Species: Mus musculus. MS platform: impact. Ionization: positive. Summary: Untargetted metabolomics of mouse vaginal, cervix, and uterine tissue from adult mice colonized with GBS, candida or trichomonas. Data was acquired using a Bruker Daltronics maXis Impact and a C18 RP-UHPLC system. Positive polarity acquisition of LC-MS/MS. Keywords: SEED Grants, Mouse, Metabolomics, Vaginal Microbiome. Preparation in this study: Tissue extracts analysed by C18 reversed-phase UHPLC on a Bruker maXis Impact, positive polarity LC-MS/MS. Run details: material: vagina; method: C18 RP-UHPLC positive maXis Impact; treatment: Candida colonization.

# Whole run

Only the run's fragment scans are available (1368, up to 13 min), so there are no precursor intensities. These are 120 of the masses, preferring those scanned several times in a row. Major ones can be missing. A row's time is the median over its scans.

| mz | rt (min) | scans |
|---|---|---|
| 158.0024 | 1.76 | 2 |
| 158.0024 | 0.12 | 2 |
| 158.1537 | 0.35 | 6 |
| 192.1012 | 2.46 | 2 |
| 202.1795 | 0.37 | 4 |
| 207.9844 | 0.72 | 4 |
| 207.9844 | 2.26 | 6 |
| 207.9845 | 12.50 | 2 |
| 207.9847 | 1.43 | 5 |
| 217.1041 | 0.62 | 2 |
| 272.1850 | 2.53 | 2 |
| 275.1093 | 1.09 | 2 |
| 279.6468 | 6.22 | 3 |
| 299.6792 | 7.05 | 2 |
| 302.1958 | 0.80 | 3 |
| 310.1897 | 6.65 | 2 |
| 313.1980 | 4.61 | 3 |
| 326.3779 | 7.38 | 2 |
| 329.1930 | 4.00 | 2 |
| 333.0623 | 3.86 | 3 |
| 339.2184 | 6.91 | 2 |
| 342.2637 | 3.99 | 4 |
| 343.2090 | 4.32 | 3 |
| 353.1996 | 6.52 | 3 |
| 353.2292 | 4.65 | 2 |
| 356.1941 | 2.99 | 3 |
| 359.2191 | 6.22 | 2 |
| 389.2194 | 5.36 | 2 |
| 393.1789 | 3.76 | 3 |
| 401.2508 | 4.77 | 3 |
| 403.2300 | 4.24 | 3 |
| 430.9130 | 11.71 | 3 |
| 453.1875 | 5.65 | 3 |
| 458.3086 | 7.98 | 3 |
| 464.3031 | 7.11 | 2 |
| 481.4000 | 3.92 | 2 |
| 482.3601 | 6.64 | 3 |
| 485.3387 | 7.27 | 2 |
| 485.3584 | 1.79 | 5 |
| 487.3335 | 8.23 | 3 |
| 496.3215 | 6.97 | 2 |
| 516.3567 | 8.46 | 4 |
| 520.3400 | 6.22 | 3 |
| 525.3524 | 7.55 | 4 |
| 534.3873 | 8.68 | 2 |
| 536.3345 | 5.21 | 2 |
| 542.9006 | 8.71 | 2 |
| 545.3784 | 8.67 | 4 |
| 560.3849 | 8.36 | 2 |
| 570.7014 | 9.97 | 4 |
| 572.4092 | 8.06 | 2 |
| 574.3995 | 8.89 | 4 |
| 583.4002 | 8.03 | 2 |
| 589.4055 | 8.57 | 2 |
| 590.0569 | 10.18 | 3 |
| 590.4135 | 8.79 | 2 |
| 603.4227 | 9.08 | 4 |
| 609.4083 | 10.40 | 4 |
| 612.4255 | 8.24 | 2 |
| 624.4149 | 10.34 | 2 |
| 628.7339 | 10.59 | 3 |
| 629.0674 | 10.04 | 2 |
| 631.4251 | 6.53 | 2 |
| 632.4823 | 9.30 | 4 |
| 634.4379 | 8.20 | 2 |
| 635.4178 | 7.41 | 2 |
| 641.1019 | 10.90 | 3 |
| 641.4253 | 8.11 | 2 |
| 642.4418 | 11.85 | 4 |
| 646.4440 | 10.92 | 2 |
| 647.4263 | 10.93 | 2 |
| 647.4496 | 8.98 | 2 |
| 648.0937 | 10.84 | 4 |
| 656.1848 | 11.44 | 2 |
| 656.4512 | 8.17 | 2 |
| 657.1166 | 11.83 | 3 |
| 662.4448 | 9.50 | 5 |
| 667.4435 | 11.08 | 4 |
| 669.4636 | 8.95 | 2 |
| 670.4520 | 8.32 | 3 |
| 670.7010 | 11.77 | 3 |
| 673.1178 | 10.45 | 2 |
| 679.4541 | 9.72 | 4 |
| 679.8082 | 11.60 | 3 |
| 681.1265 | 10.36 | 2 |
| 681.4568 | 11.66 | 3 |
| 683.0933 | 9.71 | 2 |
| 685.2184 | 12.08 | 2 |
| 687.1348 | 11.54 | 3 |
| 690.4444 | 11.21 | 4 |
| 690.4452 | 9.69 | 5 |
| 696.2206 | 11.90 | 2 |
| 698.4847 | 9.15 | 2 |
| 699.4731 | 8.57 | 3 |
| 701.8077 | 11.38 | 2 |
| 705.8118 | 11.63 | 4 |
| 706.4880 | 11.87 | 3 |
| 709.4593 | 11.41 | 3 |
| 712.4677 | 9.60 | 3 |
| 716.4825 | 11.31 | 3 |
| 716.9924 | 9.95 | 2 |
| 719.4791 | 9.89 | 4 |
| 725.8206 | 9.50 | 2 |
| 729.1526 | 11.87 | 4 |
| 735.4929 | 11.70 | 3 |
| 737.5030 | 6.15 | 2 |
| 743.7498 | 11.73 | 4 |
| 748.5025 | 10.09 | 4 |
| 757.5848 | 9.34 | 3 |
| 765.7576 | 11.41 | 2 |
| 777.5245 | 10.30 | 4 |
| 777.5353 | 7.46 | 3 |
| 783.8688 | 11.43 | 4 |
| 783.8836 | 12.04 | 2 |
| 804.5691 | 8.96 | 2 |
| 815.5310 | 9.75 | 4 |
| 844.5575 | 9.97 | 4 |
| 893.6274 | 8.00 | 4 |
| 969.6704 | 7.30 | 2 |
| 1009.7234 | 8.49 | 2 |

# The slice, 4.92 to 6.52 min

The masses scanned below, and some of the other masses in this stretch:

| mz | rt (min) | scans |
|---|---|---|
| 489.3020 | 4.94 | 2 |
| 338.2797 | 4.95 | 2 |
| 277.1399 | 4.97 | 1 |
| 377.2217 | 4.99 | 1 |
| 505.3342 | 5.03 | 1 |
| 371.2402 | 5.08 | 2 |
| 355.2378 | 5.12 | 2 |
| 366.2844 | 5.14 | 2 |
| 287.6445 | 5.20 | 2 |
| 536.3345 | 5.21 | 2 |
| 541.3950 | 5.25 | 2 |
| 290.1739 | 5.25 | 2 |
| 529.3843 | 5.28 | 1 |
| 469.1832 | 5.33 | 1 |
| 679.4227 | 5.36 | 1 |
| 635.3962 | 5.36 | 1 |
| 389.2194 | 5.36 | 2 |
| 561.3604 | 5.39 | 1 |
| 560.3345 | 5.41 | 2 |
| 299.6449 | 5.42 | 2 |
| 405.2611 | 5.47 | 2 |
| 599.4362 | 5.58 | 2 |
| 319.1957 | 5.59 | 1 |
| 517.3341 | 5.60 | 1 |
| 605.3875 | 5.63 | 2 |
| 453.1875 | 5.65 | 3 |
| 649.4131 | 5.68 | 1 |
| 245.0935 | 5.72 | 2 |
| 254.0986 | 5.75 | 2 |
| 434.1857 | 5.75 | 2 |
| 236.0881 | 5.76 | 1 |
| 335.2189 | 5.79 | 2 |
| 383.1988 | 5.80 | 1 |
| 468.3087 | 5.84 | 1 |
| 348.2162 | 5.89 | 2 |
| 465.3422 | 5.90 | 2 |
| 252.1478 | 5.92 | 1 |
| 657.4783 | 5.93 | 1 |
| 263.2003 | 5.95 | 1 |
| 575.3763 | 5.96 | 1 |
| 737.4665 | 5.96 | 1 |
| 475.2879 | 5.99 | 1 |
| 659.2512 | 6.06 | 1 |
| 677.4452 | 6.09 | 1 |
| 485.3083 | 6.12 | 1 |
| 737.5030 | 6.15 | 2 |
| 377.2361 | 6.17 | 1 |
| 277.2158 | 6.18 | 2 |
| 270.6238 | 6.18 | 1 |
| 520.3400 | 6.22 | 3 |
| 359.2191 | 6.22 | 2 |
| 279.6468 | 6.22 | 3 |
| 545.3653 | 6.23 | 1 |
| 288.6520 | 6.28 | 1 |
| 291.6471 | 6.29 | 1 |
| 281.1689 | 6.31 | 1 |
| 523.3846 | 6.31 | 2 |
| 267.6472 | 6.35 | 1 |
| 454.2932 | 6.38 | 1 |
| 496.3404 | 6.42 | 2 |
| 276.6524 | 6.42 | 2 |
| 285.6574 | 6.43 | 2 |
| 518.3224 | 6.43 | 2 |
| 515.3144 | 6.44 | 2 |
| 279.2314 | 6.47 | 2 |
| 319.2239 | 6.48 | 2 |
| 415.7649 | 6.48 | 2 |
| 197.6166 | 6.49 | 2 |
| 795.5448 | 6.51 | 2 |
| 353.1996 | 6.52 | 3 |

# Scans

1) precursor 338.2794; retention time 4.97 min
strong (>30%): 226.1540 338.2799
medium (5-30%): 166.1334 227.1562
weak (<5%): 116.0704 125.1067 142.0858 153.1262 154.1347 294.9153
Best ion formula, uncertain: C19H36N3O2+.
Peak assignments: 116.0704 = C5H10NO2+ | 125.1067 = C7H13N2+ | 142.0858 = C7H12NO2+ loss of C12H24N2 | 154.1347 = C8H16N3+ loss of C11H20O2 | 166.1334 = C9H16N3+ loss of C10H20O2 | 226.1540 = C11H20N3O2+ loss of C8H16 | 338.2799 = C19H36N3O2+ (precursor)

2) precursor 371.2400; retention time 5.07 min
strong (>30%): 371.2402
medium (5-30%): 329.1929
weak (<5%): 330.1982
C18H36NaO6+; most likely C18H36O6 as [M+Na]+. No structure assigned.
Peak assignments: 329.1929 = C15H30NaO6+ loss of C3H6 | 371.2402 = C18H36NaO6+ (precursor)

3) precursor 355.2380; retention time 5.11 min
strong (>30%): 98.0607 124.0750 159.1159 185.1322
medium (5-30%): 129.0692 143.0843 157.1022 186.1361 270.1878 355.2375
Best ion formula, uncertain: C22H31N2O2+.
Peak assignments: 98.0607 = C5H8NO+ | 124.0750 = C7H10NO+ | 129.0692 = C10H9+ | 143.0843 = C11H11+ | 157.1022 = C12H13+ loss of C10H18N2O2 | 159.1159 = C12H15+ loss of C10H16N2O2 | 185.1322 = C14H17+ loss of C8H14N2O2

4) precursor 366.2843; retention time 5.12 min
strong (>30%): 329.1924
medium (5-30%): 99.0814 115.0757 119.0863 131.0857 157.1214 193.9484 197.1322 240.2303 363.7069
Appears at about the same time as scan 2, and together they fit one molecule, C18H36O6, as [M+Na]+ there and [M+NH4]+ here. The ion is then C18H40NO6+.

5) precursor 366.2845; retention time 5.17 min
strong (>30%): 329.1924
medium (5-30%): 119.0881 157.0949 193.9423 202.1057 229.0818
Appears at about the same time as scan 2, and together they fit one molecule, C18H36O6, as [M+Na]+ there and [M+NH4]+ here. So this ion is probably C18H40NO6+.

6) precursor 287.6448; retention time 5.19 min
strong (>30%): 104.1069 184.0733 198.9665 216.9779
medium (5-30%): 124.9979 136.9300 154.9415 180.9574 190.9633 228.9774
No confident match or formula.

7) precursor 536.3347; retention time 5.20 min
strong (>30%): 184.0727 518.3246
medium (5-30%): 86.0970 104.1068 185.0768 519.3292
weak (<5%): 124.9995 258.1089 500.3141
C26H51NO8P+; most likely C26H50NO8P as [M+H]+. No structure assigned. Likely class: Glycerophospholipids.
Peak assignments: 86.0970 = C5H12N+ | 104.1068 = C5H14NO+ | 124.9995 = C2H6O4P+ | 184.0727 = C5H15NO4P+ | 258.1089 = C8H21NO6P+ | 500.3141 = C26H47NO6P+ loss of 2 H2O | 518.3246 = C26H49NO7P+ loss of H2O

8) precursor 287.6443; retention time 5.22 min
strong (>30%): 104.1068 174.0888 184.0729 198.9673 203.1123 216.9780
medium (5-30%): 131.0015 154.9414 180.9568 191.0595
Unassigned.

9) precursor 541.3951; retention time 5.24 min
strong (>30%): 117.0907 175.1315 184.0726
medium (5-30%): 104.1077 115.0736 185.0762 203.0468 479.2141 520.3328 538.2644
Small ions: 104.1077 C5H14NO+.

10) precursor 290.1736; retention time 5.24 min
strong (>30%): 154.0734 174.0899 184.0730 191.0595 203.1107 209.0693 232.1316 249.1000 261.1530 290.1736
Unknown.

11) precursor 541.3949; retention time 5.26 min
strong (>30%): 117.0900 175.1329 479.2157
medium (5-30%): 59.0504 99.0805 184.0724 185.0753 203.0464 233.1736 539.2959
[M+H]+ of C27H56O10, probably PPG (9), CC(O)COC(C)COC(C)COC(C)COC(C)COC(C)COC(C)COC(C)COC(C)CO. Likely class: Organooxygen compounds.
Possible structures for C27H56O10 [M+H]+ (probability): 0.85 PPG (9), CC(O)COC(C)COC(C)COC(C)COC(C)COC(C)COC(C)COC(C)COC(C)CO | 0.15 not listed
Peak assignments: 59.0504 = C3H7O+ | 99.0805 = C6H11O+ | 117.0900 = C6H13O2+ | 175.1329 = C9H19O3+ | 233.1736 = C12H25O4+

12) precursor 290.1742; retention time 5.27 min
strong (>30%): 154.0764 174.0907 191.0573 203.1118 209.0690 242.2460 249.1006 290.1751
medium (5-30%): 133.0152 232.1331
Unknown.

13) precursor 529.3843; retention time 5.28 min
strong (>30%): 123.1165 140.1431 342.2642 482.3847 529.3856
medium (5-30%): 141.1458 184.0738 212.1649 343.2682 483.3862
Best ion formula, uncertain: C28H53N2O7+.
Peak assignments: 123.1165 = C9H15+ | 140.1431 = C9H18N+ | 212.1649 = C12H22NO2+ | 342.2642 = C19H36NO4+ loss of C9H17NO3 | 529.3856 = C28H53N2O7+ (precursor)

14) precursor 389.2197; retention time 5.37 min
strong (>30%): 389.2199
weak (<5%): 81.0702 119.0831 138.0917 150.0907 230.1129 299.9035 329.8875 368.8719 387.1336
Best ion formula, uncertain: C21H25N8+. A better scan would help confirm this.

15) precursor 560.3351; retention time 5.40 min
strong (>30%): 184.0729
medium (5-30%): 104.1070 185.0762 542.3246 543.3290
Probably LPC 20:4;O, C28H50NO8P, as [M+H]+.
Peak assignments: 104.1070 = C5H14NO+ | 184.0729 = C5H15NO4P+ | 542.3246 = C28H49NO7P+ loss of H2O

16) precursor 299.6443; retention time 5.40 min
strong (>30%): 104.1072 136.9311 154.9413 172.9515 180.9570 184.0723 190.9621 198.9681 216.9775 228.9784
No annotation.

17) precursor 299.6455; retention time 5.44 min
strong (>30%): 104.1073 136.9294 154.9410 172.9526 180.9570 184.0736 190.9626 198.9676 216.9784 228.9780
No annotation.

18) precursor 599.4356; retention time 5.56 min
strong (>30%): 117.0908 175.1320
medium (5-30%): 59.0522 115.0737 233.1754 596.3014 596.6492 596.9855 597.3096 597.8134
PPG (10), CC(O)COC(C)COC(C)COC(C)COC(C)COC(C)COC(C)COC(C)COC(C)COC(C)CO or a close isomer (C30H62O11, [M+H]+). Likely class: Organooxygen compounds. A better scan would help confirm this.
Possible structures for C30H62O11 [M+H]+ (probability): 0.46 PPG (10), CC(O)COC(C)COC(C)COC(C)COC(C)COC(C)COC(C)COC(C)COC(C)COC(C)CO | 0.08 CC(O)COC(C)COC(C)COC(C)COC(C)COCC(C)OCC(C)OCC(C)OCC(C)OCC(C)O | 0.46 not listed
Peak assignments: 117.0908 = C6H13O2+ | 175.1320 = C9H19O3+ | 233.1754 = C12H25O4+

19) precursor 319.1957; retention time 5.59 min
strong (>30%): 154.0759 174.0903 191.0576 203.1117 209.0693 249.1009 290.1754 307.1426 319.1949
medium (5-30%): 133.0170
No annotation.

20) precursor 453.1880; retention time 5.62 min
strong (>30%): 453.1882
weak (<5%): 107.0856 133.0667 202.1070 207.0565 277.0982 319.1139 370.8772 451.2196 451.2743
Best ion formula, uncertain: C24H30NaO7+. A better scan would help confirm this.

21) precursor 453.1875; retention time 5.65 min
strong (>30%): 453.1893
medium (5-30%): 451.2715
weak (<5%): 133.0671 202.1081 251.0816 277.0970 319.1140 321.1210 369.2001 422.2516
Best ion formula, uncertain: C24H30NaO7+. A better scan would help confirm this.

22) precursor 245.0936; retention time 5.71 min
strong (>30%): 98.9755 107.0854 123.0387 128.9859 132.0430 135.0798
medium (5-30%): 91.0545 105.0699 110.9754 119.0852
Small ions: 119.0852 C9H11+, 107.0854 C8H11+, 105.0699 C8H9+, 91.0545 C7H7+. Commonly read as 91.0545 (benzyl or tropylium), though other structures fit.

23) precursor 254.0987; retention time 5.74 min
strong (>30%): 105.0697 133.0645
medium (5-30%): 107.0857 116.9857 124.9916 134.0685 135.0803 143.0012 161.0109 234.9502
Not annotated.

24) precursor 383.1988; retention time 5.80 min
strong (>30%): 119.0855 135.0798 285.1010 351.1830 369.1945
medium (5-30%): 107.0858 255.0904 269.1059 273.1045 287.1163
Small ions: 119.0855 C9H11+, 107.0858 C8H11+. Tentative formulas, best first: C22H27N2O4+, score 0.24.

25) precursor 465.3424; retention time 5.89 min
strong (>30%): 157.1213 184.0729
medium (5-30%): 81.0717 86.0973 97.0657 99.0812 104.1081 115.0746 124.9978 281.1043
Small ions: 104.1081 C5H14NO+, 99.0812 C6H11O+, 97.0657 C6H9O+, 86.0973 C5H12N+. Commonly read as 104.1081 (choline), though other structures fit.

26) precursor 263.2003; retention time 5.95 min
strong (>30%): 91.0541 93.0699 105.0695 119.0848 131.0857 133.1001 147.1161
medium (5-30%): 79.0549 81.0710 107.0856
Ion formula C17H27O2+; adduct and structure open.
Peak assignments: 79.0549 = C6H7+ loss of C11H20O2 | 81.0710 = C6H9+ loss of C11H18O2 | 91.0541 = C7H7+ loss of C10H20O2 | 93.0699 = C7H9+ loss of C10H18O2 | 105.0695 = C8H9+ loss of C9H18O2 | 107.0856 = C8H11+ loss of C9H16O2 | 119.0848 = C9H11+ loss of C8H16O2 | 131.0857 = C10H11+ loss of C7H16O2 | 133.1001 = C10H13+ loss of C7H14O2 | 147.1161 = C11H15+ loss of C6H12O2

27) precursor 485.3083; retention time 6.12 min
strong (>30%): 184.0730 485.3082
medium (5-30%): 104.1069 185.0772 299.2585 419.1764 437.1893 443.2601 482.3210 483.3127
Small ions: 104.1069 C5H14NO+. Commonly read as 104.1069 (choline), though other structures fit.

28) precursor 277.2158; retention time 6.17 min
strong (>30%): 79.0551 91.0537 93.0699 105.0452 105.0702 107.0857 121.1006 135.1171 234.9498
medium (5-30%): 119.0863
Level 4: C18H29O2+.
Peak assignments: 79.0551 = C6H7+ loss of C12H22O2 | 91.0537 = C7H7+ loss of C11H22O2 | 93.0699 = C7H9+ loss of C11H20O2 | 105.0702 = C8H9+ loss of C10H20O2 | 107.0857 = C8H11+ loss of C10H18O2 | 119.0863 = C9H11+ loss of C9H18O2 | 121.1006 = C9H13+ loss of C9H16O2 | 135.1171 = C10H15+ loss of C8H14O2

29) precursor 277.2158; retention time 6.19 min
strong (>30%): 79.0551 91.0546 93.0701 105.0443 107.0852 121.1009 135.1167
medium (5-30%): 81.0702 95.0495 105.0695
Ion formula C18H29O2+; adduct and structure open. Likely class: Fatty Acyls.
Peak assignments: 79.0551 = C6H7+ loss of C12H22O2 | 81.0702 = C6H9+ loss of C12H20O2 | 91.0546 = C7H7+ loss of C11H22O2 | 93.0701 = C7H9+ loss of C11H20O2 | 95.0495 = C6H7O+ loss of C12H22O | 105.0695 = C8H9+ loss of C10H20O2 | 107.0852 = C8H11+ loss of C10H18O2 | 121.1009 = C9H13+ loss of C9H16O2 | 135.1167 = C10H15+ loss of C8H14O2

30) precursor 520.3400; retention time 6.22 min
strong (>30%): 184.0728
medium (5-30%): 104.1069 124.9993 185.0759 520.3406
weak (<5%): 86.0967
Level 3: LPC 18:2 | C26H50NO7P | [M+H]+.
Peak assignments: 86.0967 = C5H12N+ | 104.1069 = C5H14NO+ | 124.9993 = C2H6O4P+ | 184.0728 = C5H15NO4P+ | 520.3406 = C26H51NO7P+ (precursor)

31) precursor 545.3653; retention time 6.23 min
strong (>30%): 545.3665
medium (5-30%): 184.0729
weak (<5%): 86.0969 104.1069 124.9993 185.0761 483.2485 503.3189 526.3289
Precursor loses C3H6 to 503.3189. Small ions: 104.1069 C5H14NO+. Commonly read as 104.1069 (choline), though other structures fit.

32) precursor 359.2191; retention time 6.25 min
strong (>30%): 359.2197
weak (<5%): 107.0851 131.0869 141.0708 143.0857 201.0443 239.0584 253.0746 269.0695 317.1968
Best ion formula, uncertain: C22H31O4+.

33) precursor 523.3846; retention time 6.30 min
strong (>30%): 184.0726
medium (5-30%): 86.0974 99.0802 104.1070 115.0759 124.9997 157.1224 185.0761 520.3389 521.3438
Small ions: 104.1070 C5H14NO+, 86.0974 C5H12N+. Commonly read as 104.1070 (choline), though other structures fit.

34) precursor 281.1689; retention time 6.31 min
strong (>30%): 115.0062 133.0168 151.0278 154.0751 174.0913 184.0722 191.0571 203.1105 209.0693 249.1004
No annotation.

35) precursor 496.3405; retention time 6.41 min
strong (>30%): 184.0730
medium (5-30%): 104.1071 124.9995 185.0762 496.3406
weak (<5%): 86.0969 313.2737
Lipid: LPC 16:0 (C24H50NO7P, [M+H]+).
Peak assignments: 86.0969 = C5H12N+ | 104.1071 = C5H14NO+ | 124.9995 = C2H6O4P+ | 184.0730 = C5H15NO4P+ | 313.2737 = C19H37O3+ loss of C5H14NO4P | 496.3406 = C24H51NO7P+ (precursor)

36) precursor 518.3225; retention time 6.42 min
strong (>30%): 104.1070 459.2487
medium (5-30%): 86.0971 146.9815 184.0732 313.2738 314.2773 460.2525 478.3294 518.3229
Comes out with scan 35, and together they fit one molecule, C24H50NO7P, as [M+H]+ there and [M+Na]+ here. Level 3: C24H50NO7P | [M+Na]+ | LPC 16:0 or isomer. Class: lysophosphatidylcholine.
Peak assignments: 86.0971 = C5H12N+ | 104.1070 = C5H14NO+ | 146.9815 = C2H5NaO4P+ | 313.2738 = C19H37O3+ | 459.2487 = C21H41NaO7P+ loss of C3H9N

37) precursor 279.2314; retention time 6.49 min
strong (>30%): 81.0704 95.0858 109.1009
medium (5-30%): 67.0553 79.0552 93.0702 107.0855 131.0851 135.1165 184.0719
Ion formula C18H31O2+; adduct and structure open. Likely class: Fatty Acyls.
Peak assignments: 67.0553 = C5H7+ | 79.0552 = C6H7+ | 81.0704 = C6H9+ loss of C12H22O2 | 93.0702 = C7H9+ loss of C11H22O2 | 95.0858 = C7H11+ loss of C11H20O2 | 107.0855 = C8H11+ loss of C10H20O2 | 109.1009 = C8H13+ loss of C10H18O2 | 131.0851 = C10H11+ | 135.1165 = C10H15+ loss of C8H16O2

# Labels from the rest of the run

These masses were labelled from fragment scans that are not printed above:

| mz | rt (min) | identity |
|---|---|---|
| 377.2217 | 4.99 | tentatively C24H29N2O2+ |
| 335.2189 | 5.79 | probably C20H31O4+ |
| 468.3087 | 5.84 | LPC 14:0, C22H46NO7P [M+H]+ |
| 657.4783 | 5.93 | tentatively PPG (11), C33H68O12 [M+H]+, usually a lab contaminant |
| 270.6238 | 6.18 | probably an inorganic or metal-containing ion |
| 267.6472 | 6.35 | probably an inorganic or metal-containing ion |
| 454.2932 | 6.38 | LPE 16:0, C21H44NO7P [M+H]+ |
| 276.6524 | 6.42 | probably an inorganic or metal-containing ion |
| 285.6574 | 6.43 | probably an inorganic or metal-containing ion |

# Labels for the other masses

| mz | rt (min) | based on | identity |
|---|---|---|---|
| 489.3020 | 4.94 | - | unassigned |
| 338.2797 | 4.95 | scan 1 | tentatively C19H36N3O2+ |
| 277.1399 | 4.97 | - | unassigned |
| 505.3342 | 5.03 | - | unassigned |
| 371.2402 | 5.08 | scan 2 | probably C18H36O6 [M+Na]+ |
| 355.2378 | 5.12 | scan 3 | tentatively C22H31N2O2+ |
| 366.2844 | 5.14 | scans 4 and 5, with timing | probably [M+NH4]+ of the molecule that gives 371.2402 (C18H36O6) |
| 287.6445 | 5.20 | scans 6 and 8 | unassigned |
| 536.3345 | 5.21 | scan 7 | probably C26H50NO8P [M+H]+ |
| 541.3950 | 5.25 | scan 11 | likely PPG (9), C27H56O10 [M+H]+, usually a lab contaminant |
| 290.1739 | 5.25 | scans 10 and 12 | unassigned |
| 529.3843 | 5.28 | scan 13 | tentatively C28H53N2O7+ |
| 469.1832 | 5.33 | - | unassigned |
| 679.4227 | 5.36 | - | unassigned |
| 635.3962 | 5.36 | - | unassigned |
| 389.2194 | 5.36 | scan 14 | tentatively C21H25N8+ |
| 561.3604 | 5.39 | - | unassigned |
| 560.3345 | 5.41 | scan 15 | likely LPC 20:4;O, C28H50NO8P [M+H]+ |
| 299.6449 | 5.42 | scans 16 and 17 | unassigned |
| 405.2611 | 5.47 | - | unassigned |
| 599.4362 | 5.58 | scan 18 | likely PPG (10) or an isomer, C30H62O11 [M+H]+, usually a lab contaminant |
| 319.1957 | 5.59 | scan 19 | unassigned |
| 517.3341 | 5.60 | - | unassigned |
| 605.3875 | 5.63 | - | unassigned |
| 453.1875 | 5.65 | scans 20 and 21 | tentatively C24H30NaO7+ |
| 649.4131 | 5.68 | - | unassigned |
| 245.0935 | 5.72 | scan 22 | unassigned |
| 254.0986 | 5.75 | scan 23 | unassigned |
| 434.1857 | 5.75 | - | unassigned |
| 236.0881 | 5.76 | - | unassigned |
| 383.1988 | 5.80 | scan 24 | unassigned |
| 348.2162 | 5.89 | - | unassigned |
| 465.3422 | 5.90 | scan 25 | unassigned |
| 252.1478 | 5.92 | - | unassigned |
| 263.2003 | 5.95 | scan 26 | C17H27O2+ |
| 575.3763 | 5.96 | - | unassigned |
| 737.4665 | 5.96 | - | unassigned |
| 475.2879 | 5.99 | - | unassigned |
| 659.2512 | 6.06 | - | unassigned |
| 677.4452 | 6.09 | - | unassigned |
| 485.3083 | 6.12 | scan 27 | unassigned |
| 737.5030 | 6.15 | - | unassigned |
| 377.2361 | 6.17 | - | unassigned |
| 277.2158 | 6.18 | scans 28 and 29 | C18H29O2+ |
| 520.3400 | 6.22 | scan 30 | LPC 18:2, C26H50NO7P [M+H]+ |
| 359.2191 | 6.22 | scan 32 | tentatively C22H31O4+ |
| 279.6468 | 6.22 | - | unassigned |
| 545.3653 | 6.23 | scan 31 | unassigned |
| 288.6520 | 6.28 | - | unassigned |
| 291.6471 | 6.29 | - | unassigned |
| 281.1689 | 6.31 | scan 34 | unassigned |
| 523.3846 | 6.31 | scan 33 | unassigned |
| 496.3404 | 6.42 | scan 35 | LPC 16:0, C24H50NO7P [M+H]+ |
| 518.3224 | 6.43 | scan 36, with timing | probably [M+Na]+ of the molecule that gives 496.3404 (LPC 16:0) |
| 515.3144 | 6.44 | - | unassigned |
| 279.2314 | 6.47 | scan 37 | C18H31O2+ |
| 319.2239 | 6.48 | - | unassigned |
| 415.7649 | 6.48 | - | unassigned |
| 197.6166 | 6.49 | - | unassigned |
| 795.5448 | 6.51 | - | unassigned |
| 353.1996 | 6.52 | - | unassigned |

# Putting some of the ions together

- At 5.08 min, 2 masses probably come from one molecule, C18H36O6: 371.2402 [M+Na]+ and 366.2844 [M+NH4]+.
- At 6.42 min, 2 masses probably come from one molecule, LPC 16:0 (C24H50NO7P): 496.3404 [M+H]+ and 518.3224 [M+Na]+.